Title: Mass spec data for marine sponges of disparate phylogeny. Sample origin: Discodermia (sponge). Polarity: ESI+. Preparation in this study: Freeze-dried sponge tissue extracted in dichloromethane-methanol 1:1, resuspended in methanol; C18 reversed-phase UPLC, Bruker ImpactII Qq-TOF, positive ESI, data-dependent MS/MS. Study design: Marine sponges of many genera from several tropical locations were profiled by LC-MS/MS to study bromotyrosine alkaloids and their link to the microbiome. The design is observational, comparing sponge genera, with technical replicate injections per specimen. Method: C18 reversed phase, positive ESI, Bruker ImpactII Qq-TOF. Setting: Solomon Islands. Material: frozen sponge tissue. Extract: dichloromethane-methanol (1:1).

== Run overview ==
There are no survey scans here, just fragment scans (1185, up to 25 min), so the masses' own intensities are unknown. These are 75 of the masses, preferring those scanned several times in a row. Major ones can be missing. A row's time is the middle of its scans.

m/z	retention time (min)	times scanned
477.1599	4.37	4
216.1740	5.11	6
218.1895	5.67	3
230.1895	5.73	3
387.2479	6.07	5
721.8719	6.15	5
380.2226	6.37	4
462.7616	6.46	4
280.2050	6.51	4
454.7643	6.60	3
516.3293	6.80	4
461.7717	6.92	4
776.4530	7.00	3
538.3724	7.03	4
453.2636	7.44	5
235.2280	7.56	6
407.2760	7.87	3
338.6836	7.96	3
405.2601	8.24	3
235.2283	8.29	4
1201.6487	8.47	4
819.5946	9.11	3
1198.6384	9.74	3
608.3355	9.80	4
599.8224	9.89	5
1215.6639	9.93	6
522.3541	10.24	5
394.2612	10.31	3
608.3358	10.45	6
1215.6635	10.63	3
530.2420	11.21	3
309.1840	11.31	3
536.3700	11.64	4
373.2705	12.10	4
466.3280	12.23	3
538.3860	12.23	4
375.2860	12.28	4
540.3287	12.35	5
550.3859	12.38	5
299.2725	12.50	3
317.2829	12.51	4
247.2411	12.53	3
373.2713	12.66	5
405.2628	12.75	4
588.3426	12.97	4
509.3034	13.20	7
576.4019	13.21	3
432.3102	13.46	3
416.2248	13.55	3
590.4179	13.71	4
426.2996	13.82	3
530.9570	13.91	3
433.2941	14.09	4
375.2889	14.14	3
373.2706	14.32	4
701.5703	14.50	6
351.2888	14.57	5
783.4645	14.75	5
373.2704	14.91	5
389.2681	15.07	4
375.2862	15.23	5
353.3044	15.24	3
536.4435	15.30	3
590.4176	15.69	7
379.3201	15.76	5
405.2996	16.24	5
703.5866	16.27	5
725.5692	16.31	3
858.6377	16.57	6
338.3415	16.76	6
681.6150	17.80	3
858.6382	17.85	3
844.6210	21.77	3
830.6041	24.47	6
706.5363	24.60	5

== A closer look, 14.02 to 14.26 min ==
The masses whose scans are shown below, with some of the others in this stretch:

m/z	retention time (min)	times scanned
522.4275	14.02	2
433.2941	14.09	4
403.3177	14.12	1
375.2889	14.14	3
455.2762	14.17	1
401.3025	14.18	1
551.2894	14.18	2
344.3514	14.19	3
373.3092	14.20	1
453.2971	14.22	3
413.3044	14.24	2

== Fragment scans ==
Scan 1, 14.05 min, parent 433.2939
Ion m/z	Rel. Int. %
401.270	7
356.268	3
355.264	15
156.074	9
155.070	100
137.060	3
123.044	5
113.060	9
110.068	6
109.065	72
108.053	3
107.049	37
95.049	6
Likely formula C26H40O5 ([M+H]+, ion C26H41O5+).
Peaks: 95.049 = C6H7O+; 107.049 = C7H7O+; 109.065 = C7H9O+; 113.060 = C6H9O2+; 123.044 = C7H7O2+; 155.070 = C8H11O3+
Ranked candidates for C26H40O5 [M+H]+: Plakortolide M, CC1(CCCCCCCCCCCCc2ccc(O)cc2)CC2(C)OC(=O)CC2OO1 0.13; not listed 0.87

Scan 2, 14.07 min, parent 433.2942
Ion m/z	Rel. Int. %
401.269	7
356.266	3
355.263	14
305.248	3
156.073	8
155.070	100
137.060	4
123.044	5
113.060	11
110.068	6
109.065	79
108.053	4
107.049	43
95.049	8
Composition C26H41O5+; not identified further.
Peaks: 95.049 = C6H7O+; 107.049 = C7H7O+; 109.065 = C7H9O+; 113.060 = C6H9O2+; 123.044 = C7H7O2+; 155.070 = C8H11O3+; 355.263 = C24H35O2+ (loss of C2H6O3)

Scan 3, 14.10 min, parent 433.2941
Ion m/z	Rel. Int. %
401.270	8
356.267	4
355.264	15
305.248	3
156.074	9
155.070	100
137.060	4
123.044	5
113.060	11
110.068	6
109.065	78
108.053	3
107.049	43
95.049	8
Likely formula C26H40O5 ([M+H]+, ion C26H41O5+).
Peaks: 95.049 = C6H7O+; 107.049 = C7H7O+; 109.065 = C7H9O+; 113.060 = C6H9O2+; 123.044 = C7H7O2+; 137.060 = C8H9O2+; 155.070 = C8H11O3+
Ranked candidates for C26H40O5 [M+H]+: Plakortolide M, CC1(CCCCCCCCCCCCc2ccc(O)cc2)CC2(C)OC(=O)CC2OO1 0.13; not listed 0.87

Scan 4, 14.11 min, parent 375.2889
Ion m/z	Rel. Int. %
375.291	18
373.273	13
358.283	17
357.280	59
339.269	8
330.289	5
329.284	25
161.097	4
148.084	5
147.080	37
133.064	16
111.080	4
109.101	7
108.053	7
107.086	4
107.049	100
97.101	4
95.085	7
Likely formula C24H38O3 ([M+H]+, ion C24H39O3+).
Peaks: 95.085 = C7H11+; 107.049 = C7H7O+; 107.086 = C8H11+; 109.101 = C8H13+; 111.080 = C7H11O+; 133.064 = C9H9O+; 147.080 = C10H11O+; 375.291 = C24H39O3+ (precursor)

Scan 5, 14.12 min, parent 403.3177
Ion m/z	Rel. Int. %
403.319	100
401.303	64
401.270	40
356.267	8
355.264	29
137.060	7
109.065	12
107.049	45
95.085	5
Low-mass fragments fit 137.060 C8H9O2+, 107.049 C7H7O+, 95.085 C7H11+.

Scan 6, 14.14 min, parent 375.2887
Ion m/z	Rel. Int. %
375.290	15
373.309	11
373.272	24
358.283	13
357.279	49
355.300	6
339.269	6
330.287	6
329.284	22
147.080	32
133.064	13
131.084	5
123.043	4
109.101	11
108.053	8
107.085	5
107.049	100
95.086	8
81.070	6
Likely formula C24H38O3 ([M+H]+, ion C24H39O3+).
Peaks: 81.070 = C6H9+; 95.086 = C7H11+; 107.049 = C7H7O+; 107.085 = C8H11+; 109.101 = C8H13+; 123.043 = C7H7O2+; 131.084 = C10H11+; 133.064 = C9H9O+; 147.080 = C10H11O+; 329.284 = C23H37O+ (loss of CH2O2); 375.290 = C24H39O3+ (precursor)

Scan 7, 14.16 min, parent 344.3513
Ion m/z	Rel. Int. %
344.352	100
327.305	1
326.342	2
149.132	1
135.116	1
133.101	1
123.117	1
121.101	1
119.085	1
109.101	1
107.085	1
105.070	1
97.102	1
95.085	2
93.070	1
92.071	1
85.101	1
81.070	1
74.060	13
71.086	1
Likely formula C21H45NO2 ([M+H]+, ion C21H46NO2+).
Peaks: 71.086 = C5H11+; 74.060 = C3H8NO+; 81.070 = C6H9+; 85.101 = C6H13+; 92.071 = C3H10NO2+; 93.070 = C7H9+; 95.085 = C7H11+; 107.085 = C8H11+; 109.101 = C8H13+; 121.101 = C9H13+; 123.117 = C9H15+; 135.116 = C10H15+; 149.132 = C11H17+; 326.342 = C21H44NO+ (loss of H2O); 344.352 = C21H46NO2+ (precursor)

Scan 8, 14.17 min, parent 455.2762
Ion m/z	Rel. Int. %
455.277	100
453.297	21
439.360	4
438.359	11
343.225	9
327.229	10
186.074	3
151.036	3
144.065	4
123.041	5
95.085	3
Elutes with scan 1, and the two masses fit one molecule, C26H40O5, as [M+H]+ there and [M+Na]+ here. So this ion is probably C26H40NaO5+.

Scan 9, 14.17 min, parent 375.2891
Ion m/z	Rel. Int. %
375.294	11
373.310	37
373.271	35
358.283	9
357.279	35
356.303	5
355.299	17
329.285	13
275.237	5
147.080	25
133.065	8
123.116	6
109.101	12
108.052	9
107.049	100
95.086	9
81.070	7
Likely formula C24H38O3 ([M+H]+, ion C24H39O3+).
Peaks: 81.070 = C6H9+; 95.086 = C7H11+; 107.049 = C7H7O+; 109.101 = C8H13+; 123.116 = C9H15+; 133.065 = C9H9O+; 147.080 = C10H11O+

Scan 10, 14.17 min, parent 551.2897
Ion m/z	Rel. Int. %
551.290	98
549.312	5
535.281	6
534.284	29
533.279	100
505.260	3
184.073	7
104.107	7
Precursor loses H2O to 533.279. Candidate ion formulas, none certain: C35H39N2O4+, score 0.71. If right, neutral C35H38N2O4, [M+H]+. Assuming C35H39N2O4+: fragments: 533.279 C35H37N2O3+, 104.107 C5H14NO+.

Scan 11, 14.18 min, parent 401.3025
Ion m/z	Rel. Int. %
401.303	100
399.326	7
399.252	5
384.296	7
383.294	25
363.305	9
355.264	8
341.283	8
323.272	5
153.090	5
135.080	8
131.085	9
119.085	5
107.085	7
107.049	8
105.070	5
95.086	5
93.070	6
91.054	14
Low-mass fragments fit 135.080 C9H11O+, 131.085 C10H11+, 119.085 C9H11+, 107.085 C8H11+, 107.049 C7H7O+, 93.070 C7H9+, 91.054 C7H7+.

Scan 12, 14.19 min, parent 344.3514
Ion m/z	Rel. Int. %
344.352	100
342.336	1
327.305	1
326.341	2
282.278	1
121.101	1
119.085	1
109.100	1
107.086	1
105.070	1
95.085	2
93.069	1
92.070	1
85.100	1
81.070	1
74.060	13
Likely formula C21H45NO2 ([M+H]+, ion C21H46NO2+).
Peaks: 74.060 = C3H8NO+; 81.070 = C6H9+; 85.100 = C6H13+; 92.070 = C3H10NO2+; 93.069 = C7H9+; 95.085 = C7H11+; 107.086 = C8H11+; 109.100 = C8H13+; 121.101 = C9H13+; 282.278 = C18H36NO+; 326.341 = C21H44NO+ (loss of H2O); 344.352 = C21H46NO2+ (precursor)

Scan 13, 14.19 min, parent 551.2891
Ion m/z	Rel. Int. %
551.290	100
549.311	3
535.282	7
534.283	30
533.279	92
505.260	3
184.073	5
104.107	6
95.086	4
Precursor loses H2O to 533.279. Low-mass fragments fit 104.107 C5H14NO+.

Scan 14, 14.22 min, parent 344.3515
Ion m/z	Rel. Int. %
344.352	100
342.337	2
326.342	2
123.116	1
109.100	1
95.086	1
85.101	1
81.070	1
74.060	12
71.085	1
Likely formula C21H45NO2 ([M+H]+, ion C21H46NO2+).
Peaks: 71.085 = C5H11+; 74.060 = C3H8NO+; 81.070 = C6H9+; 85.101 = C6H13+; 95.086 = C7H11+; 109.100 = C8H13+; 123.116 = C9H15+; 326.342 = C21H44NO+ (loss of H2O); 344.352 = C21H46NO2+ (precursor)

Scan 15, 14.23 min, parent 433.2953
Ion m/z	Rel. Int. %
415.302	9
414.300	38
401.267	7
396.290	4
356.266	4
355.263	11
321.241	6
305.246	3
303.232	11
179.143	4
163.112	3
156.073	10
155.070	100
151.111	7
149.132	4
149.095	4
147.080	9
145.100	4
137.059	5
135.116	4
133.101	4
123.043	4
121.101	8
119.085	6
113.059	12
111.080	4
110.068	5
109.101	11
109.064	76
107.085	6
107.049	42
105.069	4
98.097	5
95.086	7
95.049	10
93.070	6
Likely formula C26H40O5 ([M+H]+, ion C26H41O5+).
Peaks: 93.070 = C7H9+; 95.049 = C6H7O+; 95.086 = C7H11+; 107.049 = C7H7O+; 107.085 = C8H11+; 109.064 = C7H9O+; 109.101 = C8H13+; 113.059 = C6H9O2+; 119.085 = C9H11+; 121.101 = C9H13+; 123.043 = C7H7O2+; 133.101 = C10H13+; 135.116 = C10H15+; 137.059 = C8H9O2+; 147.080 = C10H11O+; 149.095 = C10H13O+; 151.111 = C10H15O+; 155.070 = C8H11O3+; 179.143 = C12H19O+; 303.232 = C20H31O2+; 321.241 = C20H33O3+; 401.267 = C25H37O4+ (loss of CH4O)
Ranked candidates for C26H40O5 [M+H]+: Plakortolide M, CC1(CCCCCCCCCCCCc2ccc(O)cc2)CC2(C)OC(=O)CC2OO1 0.12; not listed 0.88

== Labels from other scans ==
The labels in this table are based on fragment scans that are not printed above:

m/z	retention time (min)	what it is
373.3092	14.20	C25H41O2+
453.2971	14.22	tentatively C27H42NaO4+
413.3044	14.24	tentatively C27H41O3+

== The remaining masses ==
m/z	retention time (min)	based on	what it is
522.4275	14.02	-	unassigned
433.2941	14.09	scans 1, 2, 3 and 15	probably C26H40O5 [M+H]+
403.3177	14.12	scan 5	unassigned
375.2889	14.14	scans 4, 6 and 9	probably C24H38O3 [M+H]+
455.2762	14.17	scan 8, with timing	probably [M+Na]+ of the molecule that gives 433.2941 (C26H40O5)
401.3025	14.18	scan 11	unassigned
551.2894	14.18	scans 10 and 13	unassigned
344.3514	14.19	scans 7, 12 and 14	probably C21H45NO2 [M+H]+

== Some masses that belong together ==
- At 14.09 min, 2 masses probably come from one molecule, C26H40O5: 433.2941 [M+H]+ and 455.2762 [M+Na]+.